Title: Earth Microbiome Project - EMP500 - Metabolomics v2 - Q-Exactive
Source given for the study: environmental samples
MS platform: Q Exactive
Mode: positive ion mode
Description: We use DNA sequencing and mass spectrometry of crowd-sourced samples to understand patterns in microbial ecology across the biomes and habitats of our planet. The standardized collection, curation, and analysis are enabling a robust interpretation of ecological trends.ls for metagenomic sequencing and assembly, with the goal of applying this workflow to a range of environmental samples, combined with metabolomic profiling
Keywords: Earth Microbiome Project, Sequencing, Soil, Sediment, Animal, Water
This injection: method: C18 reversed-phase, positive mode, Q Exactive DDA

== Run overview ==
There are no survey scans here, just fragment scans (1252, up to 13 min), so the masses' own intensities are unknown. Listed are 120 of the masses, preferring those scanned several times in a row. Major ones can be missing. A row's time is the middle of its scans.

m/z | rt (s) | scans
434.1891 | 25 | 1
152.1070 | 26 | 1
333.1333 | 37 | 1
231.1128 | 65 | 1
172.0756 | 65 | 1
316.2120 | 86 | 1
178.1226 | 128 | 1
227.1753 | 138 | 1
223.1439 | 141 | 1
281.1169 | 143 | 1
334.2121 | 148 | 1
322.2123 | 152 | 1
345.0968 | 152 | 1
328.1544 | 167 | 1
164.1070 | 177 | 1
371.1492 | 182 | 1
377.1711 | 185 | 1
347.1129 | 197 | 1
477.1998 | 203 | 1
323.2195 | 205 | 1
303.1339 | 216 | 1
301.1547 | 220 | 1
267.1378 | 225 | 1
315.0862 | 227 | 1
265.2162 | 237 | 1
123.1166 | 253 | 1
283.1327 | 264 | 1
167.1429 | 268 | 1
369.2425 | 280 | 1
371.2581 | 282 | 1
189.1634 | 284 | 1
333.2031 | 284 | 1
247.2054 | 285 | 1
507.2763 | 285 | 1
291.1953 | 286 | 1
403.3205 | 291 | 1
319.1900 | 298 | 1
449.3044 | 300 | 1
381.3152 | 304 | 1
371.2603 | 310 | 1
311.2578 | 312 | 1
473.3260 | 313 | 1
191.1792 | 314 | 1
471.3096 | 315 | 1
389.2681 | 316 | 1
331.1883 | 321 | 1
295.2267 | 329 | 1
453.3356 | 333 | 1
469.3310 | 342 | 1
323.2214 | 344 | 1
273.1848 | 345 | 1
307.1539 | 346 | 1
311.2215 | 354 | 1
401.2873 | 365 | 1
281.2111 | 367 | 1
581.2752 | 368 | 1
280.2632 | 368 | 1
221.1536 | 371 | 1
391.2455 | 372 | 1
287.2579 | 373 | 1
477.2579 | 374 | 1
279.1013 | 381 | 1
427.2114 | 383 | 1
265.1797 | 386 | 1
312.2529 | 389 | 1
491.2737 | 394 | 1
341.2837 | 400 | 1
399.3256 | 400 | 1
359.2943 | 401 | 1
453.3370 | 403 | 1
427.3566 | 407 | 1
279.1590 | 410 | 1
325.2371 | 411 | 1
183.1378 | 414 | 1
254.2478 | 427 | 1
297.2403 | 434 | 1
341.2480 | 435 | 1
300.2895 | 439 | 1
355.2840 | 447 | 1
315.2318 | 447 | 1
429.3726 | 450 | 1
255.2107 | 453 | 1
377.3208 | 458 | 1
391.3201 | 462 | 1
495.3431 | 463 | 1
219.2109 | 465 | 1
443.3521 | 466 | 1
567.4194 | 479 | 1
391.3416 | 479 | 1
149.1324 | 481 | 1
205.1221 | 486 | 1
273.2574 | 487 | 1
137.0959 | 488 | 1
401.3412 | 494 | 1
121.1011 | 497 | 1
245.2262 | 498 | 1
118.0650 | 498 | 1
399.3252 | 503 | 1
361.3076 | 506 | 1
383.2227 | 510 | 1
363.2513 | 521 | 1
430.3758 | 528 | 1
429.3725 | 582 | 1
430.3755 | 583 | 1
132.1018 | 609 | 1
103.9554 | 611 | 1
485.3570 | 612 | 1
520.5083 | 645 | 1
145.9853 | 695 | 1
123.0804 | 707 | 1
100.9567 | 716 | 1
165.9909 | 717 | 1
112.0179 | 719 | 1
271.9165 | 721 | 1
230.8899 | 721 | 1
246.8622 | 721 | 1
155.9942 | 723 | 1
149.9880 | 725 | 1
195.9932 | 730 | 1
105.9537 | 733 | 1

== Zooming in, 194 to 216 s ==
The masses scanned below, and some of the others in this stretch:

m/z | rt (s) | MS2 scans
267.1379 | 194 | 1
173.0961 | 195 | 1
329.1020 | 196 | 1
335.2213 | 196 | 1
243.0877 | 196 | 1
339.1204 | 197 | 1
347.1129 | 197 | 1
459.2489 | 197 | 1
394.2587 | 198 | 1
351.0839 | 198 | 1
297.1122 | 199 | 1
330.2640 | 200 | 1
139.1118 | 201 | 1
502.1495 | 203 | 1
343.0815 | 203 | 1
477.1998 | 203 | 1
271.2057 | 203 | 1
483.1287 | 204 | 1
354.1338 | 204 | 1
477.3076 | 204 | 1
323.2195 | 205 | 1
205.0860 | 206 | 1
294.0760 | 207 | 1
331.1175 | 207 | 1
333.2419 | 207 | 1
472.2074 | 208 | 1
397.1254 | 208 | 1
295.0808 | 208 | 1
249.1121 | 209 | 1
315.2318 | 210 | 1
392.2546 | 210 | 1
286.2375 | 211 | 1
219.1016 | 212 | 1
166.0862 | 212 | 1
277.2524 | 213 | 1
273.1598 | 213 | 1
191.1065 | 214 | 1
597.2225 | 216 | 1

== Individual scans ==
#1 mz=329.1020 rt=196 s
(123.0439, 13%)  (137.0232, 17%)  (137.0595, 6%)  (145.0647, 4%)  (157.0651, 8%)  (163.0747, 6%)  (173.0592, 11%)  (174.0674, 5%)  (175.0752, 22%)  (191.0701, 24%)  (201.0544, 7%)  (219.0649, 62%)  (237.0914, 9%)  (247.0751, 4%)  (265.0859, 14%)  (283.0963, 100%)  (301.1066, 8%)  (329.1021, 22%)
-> Peaks explained: 283.0963 C17H15O4+, 219.0649 C12H11O4+, 191.0701 C11H11O3+, 175.0752 C11H11O2+. Likely formula C18H16O6 ([M+H]+, ion C18H17O6+). (p = 0.82).
Candidates for C18H16O6 [M+H]+, with the chance of each:
  O=C1OCC2C1Cc1cc(O)c(O)cc1C2c1ccc(O)c(O)c1: 0.10
  something else: 0.90

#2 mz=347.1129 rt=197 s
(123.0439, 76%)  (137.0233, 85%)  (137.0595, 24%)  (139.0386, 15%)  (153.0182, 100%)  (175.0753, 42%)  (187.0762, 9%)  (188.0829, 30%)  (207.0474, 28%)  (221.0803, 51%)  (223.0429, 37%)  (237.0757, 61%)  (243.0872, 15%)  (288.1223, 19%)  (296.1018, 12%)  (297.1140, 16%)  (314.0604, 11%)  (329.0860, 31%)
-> Peaks explained: 237.0757 C12H13O5+, 221.0803 C12H13O4+, 175.0753 C11H11O2+, 153.0182 C7H5O4+, 137.0233 C7H5O3+, 123.0439 C7H7O2+. Tentative composition C18H19O7+. (p = 0.56)

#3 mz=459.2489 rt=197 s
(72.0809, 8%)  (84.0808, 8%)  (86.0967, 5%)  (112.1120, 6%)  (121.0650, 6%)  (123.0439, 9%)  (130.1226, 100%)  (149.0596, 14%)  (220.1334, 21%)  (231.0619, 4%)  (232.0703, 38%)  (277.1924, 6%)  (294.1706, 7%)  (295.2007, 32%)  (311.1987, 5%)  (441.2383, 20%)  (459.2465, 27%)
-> Neutral losses: H2O to 441.2383. Assigned ions: 441.2383 C25H33N2O5+, 295.2007 C16H27N2O3+, 220.1334 C13H18NO2+, 149.0596 C9H9O2+, 130.1226 C7H16NO+, 123.0439 C7H7O2+. Tentative composition C25H35N2O6+. (p = 0.65)

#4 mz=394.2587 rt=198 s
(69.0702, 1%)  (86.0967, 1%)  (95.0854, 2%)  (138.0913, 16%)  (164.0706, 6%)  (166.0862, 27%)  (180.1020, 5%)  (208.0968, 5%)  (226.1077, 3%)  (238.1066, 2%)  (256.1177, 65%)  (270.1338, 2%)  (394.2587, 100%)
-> Assigned product ions: 256.1177 C12H18NO5+, 166.0862 C9H12NO2+. Tentative composition C22H36NO5+. (p = 0.76)

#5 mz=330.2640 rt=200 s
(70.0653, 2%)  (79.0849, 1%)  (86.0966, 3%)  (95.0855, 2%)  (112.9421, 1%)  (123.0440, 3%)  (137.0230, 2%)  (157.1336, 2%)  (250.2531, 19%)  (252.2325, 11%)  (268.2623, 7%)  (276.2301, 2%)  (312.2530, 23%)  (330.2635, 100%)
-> Assigned product ions: 312.2530 C18H34NO3+, 252.2325 C16H30NO+, 250.2531 C17H32N+. Likely formula C18H35NO4 ([M+H]+, ion C18H36NO4+). (p = 0.96).
Candidates for C18H35NO4 [M+H]+, with the chance of each:
  CC1NC(CCCCCCCCCC(O)CC(=O)O)CCC1O: 0.17
  CC(O)C1CCC(CCCCCCCCCC(O)CC(=O)O)N1: 0.03
  something else: 0.80

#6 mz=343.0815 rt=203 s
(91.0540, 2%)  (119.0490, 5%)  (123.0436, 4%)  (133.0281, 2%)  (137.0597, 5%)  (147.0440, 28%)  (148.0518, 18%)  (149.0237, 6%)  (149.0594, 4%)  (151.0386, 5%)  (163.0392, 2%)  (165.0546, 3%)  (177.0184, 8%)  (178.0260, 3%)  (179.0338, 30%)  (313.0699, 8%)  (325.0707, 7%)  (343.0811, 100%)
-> Neutral losses: H2O to 325.0707, CH2O to 313.0699. Assigned ions: 313.0699 C17H13O6+, 179.0338 C9H7O4+, 177.0184 C9H5O4+, 147.0440 C9H7O2+. Tentatively O=c1ccc2cc3c(cc2o1)OC(CO)C(c1ccc(O)c(O)c1)O3 or a related isomer (C18H14O7, [M+H]+). (p = 0.52).
Candidates for C18H14O7 [M+H]+, with the chance of each:
  O=c1ccc2cc3c(cc2o1)OC(CO)C(c1ccc(O)c(O)c1)O3: 0.21
  O=c1ccc2cc3c(cc2o1)OC(c1ccc(O)c(O)c1)C(CO)O3: 0.15
  O=c1ccc2cc3c(cc2o1)OCC(C(O)c1ccc(O)c(O)c1)O3: 0.09
  something else: 0.55

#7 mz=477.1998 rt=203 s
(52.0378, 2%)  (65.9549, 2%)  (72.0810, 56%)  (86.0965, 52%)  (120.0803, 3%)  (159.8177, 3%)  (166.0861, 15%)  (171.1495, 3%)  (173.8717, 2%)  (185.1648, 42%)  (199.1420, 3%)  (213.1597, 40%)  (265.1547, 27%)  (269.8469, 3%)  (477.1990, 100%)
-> Small ions: 171.1495 C9H19N2O+, 120.0803 C8H10N+, 86.0965 C5H12N+, 72.0810 C4H10N+. Formula candidates: C25H30N2NaO6+, score 0.20.

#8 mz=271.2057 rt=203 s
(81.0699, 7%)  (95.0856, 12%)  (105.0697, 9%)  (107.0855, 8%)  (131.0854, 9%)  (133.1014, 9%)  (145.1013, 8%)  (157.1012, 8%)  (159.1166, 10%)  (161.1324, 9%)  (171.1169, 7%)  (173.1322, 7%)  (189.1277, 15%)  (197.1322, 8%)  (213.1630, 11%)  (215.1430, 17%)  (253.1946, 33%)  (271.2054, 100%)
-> Fragment formulas: 253.1946 C19H25+, 215.1430 C15H19O+, 213.1630 C16H21+, 189.1277 C13H17O+, 159.1166 C12H15+, 95.0856 C7H11+. The ion is C19H27O+. (p = 1.00)

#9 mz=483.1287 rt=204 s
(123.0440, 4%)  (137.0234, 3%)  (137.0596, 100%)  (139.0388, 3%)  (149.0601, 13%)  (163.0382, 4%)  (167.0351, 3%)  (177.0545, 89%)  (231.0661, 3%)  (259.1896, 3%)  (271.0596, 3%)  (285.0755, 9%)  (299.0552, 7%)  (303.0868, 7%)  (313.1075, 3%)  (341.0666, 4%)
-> Assigned product ions: 285.0755 C16H13O5+, 177.0545 C10H9O3+, 149.0601 C9H9O2+, 137.0596 C8H9O2+. Likely formula C25H22O10 ([M+H]+, ion C25H23O10+). (p = 0.96)

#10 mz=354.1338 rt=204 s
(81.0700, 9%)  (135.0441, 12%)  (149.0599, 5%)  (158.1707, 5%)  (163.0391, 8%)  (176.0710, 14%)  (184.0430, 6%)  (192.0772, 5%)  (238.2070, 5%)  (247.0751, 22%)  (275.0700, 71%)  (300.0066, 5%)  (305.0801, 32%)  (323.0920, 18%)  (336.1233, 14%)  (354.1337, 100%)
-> Assigned ions: 336.1233 C20H18NO4+, 323.0920 C19H15O5+, 305.0801 C19H13O4+, 275.0700 C18H11O3+, 247.0751 C17H11O2+, 176.0710 C10H10NO2+. Level 3: C20H19NO5 | [M+H]+ | Chelidonine or isomer | CN1Cc2c(ccc3c2OCO3)C2C(O)Cc3cc4c(cc3C21)OCO4

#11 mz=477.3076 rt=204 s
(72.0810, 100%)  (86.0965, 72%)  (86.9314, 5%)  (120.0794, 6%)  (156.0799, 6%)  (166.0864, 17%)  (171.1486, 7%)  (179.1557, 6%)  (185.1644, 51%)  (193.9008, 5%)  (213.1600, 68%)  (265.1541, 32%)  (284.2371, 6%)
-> Fragments: 213.1600 C11H21N2O2+, 185.1644 C10H21N2O+, 86.0965 C5H12N+, 72.0810 C4H10N+. Likely formula C25H40N4O5 ([M+H]+, ion C25H41N4O5+). (p = 0.98).
Candidates for C25H40N4O5 [M+H]+, with the chance of each:
  CCC(C)C(N)C(=O)NC(C(=O)NC(C(=O)NC(Cc1ccccc1)C(=O)O)C(C)C)C(C)C (in silico): 0.19
  CC(C)CC(N)C(=O)NC(C(=O)NC(C(=O)NC(Cc1ccccc1)C(=O)O)C(C)C)C(C)C (in silico): 0.03
  something else: 0.78

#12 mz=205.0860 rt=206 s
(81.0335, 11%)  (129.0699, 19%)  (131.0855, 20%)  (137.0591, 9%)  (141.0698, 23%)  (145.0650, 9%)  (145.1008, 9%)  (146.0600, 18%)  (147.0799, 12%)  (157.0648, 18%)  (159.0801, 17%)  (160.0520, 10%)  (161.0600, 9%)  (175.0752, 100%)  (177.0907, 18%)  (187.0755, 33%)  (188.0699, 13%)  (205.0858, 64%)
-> Fragment formulas: 187.0755 C12H11O2+, 175.0752 C11H11O2+, 141.0698 C11H9+, 131.0855 C10H11+. The ion is C12H13O3+. (p = 1.00)

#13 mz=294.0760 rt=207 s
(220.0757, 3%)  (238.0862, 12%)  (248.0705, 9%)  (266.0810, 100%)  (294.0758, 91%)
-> Assigned ions: 266.0810 C16H12NO3+, 248.0705 C16H10NO2+, 238.0862 C15H12NO2+. The ion is C17H12NO4+. (p = 0.99)

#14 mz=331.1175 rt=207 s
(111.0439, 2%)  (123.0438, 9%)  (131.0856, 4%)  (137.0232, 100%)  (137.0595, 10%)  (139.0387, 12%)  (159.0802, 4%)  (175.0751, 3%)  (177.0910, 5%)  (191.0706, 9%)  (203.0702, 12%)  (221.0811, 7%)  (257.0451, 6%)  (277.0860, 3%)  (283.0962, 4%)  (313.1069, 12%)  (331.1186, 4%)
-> Fragment formulas: 313.1069 C18H17O5+, 203.0702 C12H11O3+, 139.0387 C7H7O3+, 137.0232 C7H5O3+. Likely formula C18H18O6 ([M+H]+, ion C18H19O6+). (p = 0.91).
Candidates for C18H18O6 [M+H]+, with the chance of each:
  sesamin dicatechol, Oc1ccc(C2OCC3C(c4ccc(O)c(O)c4)OCC23)cc1O: 0.25
  CC1C(C(=O)c2ccc(O)c(O)c2)COC1c1ccc(O)c(O)c1 (in silico): 0.03
  something else: 0.72

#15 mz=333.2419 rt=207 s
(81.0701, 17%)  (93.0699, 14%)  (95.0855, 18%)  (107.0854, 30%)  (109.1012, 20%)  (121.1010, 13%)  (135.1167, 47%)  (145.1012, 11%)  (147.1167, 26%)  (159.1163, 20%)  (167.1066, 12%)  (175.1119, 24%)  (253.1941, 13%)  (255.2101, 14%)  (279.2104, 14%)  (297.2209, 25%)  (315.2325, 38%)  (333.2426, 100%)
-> Neutral losses: H2O to 315.2325, 2 H2O to 297.2209, 3 H2O to 279.2104. [M+H]+ of C21H32O3; best candidate, uncertain: Alfaxalone, CC(=O)C1CCC2C3CCC4CC(O)CCC4(C)C3C(=O)CC12C. (p = 0.53). Class: Steroids and steroid derivatives.
Candidates for C21H32O3 [M+H]+, with the chance of each:
  Alfaxalone, CC(=O)C1CCC2C3CCC4CC(O)CCC4(C)C3C(=O)CC12C: 0.53
  CC12CCC(O)CC1CCC1C2=CCC2(C)C(C(=O)CO)CCC12: 0.15
  CC(=O)C12OC1CC1C3CCC4CC(O)CCC4(C)C3CCC12C: 0.04
  CC12CC3OC3CC1CCC1C2CCC2(C)C(C(=O)CO)CCC12: 0.03
  something else: 0.25

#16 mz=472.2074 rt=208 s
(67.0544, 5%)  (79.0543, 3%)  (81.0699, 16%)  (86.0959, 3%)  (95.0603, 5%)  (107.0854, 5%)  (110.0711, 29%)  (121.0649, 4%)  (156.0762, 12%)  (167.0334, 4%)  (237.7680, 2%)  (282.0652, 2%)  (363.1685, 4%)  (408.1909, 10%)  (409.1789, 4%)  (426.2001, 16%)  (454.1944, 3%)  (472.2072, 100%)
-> Neutral losses: CH2O2 + H2O to 408.1909. Peaks explained: 156.0762 C6H10N3O2+, 110.0711 C5H8N3+, 81.0699 C6H9+. Likely formula C24H29N3O7 ([M+H]+, ion C24H30N3O7+). (p = 0.73).
Candidates for C24H29N3O7 [M+H]+, with the chance of each:
  O=C(O)CCC1C(O)CC2Cc3c(cccc3OCC(=O)NC(Cc3cnc[nH]3)C(=O)O)CC21 (in silico): 0.11
  something else: 0.89

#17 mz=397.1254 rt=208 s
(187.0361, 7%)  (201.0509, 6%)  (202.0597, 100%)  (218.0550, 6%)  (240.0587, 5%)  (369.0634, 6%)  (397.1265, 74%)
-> Likely formula C20H22O7 ([M+Na]+, ion C20H22NaO7+). (p = 0.94).
Candidates for C20H22O7 [M+Na]+, with the chance of each:
  COc1cc(C(=O)C(CO)Oc2ccc(C=CCO)cc2OC)ccc1O (in silico): 0.20
  something else: 0.80

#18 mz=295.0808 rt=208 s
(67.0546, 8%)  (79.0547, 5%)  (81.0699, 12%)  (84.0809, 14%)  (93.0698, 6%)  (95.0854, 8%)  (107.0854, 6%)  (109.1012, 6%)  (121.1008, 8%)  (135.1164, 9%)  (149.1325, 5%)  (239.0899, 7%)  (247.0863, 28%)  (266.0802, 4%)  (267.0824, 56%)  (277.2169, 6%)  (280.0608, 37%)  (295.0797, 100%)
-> Small ions: 95.0854 C7H11+, 93.0698 C7H9+, 84.0809 C5H10N+, 81.0699 C6H9+, 67.0546 C5H7+.

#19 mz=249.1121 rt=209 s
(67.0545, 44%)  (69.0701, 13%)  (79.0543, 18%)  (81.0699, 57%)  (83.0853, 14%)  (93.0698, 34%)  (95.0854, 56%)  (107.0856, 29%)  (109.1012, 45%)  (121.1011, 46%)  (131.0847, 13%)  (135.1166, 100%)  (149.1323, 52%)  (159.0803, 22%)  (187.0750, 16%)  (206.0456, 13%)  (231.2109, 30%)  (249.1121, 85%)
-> The ion is C14H17O4+. (p = 0.97)

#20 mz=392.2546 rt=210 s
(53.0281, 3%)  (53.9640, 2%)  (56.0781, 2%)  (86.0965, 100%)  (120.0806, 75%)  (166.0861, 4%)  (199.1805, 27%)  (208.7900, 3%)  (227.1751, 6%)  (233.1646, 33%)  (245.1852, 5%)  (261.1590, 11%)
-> Peaks explained: 233.1646 C14H21N2O+, 199.1805 C11H23N2O+, 120.0806 C8H10N+, 86.0965 C5H12N+. Likely formula C21H33N3O4 ([M+H]+, ion C21H34N3O4+). (p = 0.97). Class: Polypeptides.
Candidates for C21H33N3O4 [M+H]+, with the chance of each:
  Leu-Leu-Phe, CC(C)CC(N)C(=O)NC(CC(C)C)C(=O)NC(Cc1ccccc1)C(=O)O: 0.14
  Ile-Leu-Phe, CCC(C)C(N)C(=O)NC(CC(C)C)C(=O)NC(Cc1ccccc1)C(=O)O: 0.05
  Ile-Ile-Phe, CCC(C)C(N)C(=O)NC(C(=O)NC(Cc1ccccc1)C(=O)O)C(C)CC: 0.04
  Leu-Ile-Phe, CCC(C)C(NC(=O)C(N)CC(C)C)C(=O)NC(Cc1ccccc1)C(=O)O: 0.03
  something else: 0.74

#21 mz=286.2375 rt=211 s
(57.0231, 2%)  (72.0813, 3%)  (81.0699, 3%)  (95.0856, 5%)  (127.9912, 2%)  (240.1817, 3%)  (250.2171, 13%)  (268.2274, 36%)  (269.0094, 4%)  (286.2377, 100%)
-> Fragments: 268.2274 C16H30NO2+, 250.2171 C16H28NO+, 95.0856 C7H11+, 81.0699 C6H9+. Likely formula C16H31NO3 ([M+H]+, ion C16H32NO3+). (p = 0.92).
Candidates for C16H31NO3 [M+H]+, with the chance of each:
  CC1NC(CCCCCCCCCC(=O)O)CCC1O (in silico): 0.14
  something else: 0.86

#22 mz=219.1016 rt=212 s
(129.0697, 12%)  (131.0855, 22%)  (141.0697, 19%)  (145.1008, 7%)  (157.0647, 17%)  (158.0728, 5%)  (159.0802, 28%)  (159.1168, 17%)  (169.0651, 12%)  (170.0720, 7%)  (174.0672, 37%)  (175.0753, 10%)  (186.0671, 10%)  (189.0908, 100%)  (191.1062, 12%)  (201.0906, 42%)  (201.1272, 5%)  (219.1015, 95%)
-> The ion is C13H15O3+. (p = 1.00)

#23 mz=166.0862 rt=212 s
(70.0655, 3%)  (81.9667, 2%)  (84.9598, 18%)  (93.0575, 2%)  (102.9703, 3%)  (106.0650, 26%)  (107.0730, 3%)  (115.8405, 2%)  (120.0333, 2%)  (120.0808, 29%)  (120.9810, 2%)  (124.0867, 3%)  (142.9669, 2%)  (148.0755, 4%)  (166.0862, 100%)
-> Fragment formulas: 148.0755 C9H10NO+, 120.0808 C8H10N+, 106.0650 C7H8N+. Likely formula C9H11NO2 ([M+H]+, ion C9H12NO2+). (p = 0.91).
Candidates for C9H11NO2 [M+H]+, with the chance of each:
  3-(4-Aminophenyl)propionic acid, Nc1ccc(CCC(=O)O)cc1: 0.42
  3-(3-aminophenyl)propanoic acid, Nc1cccc(CCC(=O)O)c1: 0.03
  something else: 0.55

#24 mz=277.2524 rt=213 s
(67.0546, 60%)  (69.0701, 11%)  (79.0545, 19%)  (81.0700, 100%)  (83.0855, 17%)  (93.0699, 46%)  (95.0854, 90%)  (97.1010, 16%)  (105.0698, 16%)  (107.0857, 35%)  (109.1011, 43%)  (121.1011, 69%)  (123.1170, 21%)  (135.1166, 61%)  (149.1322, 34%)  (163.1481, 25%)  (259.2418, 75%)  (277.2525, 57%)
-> Fragments: 259.2418 C19H31+, 95.0854 C7H11+, 81.0700 C6H9+, 67.0546 C5H7+. The ion is C19H33O+. (p = 1.00).
Candidates, with the chance of each:
  CCCCCC(O)C=CC=CCCCCCCCC(C)=O as [M+H-H2O]+ (in silico): 0.12
  5alpha-Androstan-3beta-ol, CC12CCCC1C1CCC3CC(O)CCC3(C)C1CC2 as [M+H]+: 0.03
  something else: 0.85

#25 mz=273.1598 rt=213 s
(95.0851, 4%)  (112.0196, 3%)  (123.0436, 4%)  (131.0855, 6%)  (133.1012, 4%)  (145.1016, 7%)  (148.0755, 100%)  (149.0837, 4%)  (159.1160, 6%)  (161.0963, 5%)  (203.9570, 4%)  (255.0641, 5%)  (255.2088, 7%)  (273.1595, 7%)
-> Tentative composition C16H21N2O2+. A better scan would help confirm this. (p = 0.69)

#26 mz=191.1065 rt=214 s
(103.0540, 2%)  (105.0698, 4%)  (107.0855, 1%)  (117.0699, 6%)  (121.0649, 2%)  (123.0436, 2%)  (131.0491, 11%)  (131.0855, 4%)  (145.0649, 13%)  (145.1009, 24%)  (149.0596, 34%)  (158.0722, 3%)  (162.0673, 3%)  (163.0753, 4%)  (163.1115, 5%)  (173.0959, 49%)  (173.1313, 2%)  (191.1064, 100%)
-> Fragment formulas: 173.0959 C12H13O+, 149.0596 C9H9O2+. The ion is C12H15O2+. (p = 1.00)

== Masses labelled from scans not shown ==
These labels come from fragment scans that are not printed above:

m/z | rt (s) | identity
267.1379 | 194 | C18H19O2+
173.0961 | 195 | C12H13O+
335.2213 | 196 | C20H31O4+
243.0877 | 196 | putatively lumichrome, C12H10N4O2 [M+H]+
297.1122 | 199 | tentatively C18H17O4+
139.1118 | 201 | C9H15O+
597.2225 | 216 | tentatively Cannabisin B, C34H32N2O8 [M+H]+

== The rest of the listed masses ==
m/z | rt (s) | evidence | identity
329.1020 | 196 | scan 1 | probably C18H16O6 [M+H]+
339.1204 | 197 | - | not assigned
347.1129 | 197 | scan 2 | tentatively C18H19O7+
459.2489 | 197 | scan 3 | tentatively C25H35N2O6+
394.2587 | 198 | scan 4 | tentatively C22H36NO5+
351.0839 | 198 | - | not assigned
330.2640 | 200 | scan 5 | probably C18H35NO4 [M+H]+
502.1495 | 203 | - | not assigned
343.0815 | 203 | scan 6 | tentatively O=c1ccc2cc3c(cc2o1)OC(CO)C(c1ccc(O)c(O)c1)O3 or an isomer, C18H14O7 [M+H]+
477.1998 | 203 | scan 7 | not assigned
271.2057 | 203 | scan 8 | C19H27O+
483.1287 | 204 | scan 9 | probably C25H22O10 [M+H]+
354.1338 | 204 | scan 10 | tentatively Chelidonine or an isomer, C20H19NO5 [M+H]+
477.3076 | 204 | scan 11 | probably C25H40N4O5 [M+H]+
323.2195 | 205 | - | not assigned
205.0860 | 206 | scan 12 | C12H13O3+
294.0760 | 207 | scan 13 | C17H12NO4+
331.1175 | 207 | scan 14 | probably C18H18O6 [M+H]+
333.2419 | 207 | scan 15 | tentatively Alfaxalone, C21H32O3 [M+H]+
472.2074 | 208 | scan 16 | probably C24H29N3O7 [M+H]+
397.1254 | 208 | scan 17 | probably C20H22O7 [M+Na]+
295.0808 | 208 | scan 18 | not assigned
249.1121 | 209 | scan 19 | C14H17O4+
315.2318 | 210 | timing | probably [M+H-H2O]+ of the molecule that gives 333.2419 (tentatively Alfaxalone)
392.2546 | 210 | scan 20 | probably C21H33N3O4 [M+H]+
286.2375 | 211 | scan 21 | probably C16H31NO3 [M+H]+
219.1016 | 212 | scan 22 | C13H15O3+
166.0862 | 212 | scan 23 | probably C9H11NO2 [M+H]+
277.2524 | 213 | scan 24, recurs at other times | C19H33O+ (perhaps background, or a peak's tail)
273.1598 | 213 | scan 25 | tentatively C16H21N2O2+
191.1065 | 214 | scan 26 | C12H15O2+

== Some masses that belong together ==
- At 207 s, 2 masses probably come from one molecule, tentatively Alfaxalone (C21H32O3): 333.2419 [M+H]+ and 315.2318 [M+H-H2O]+.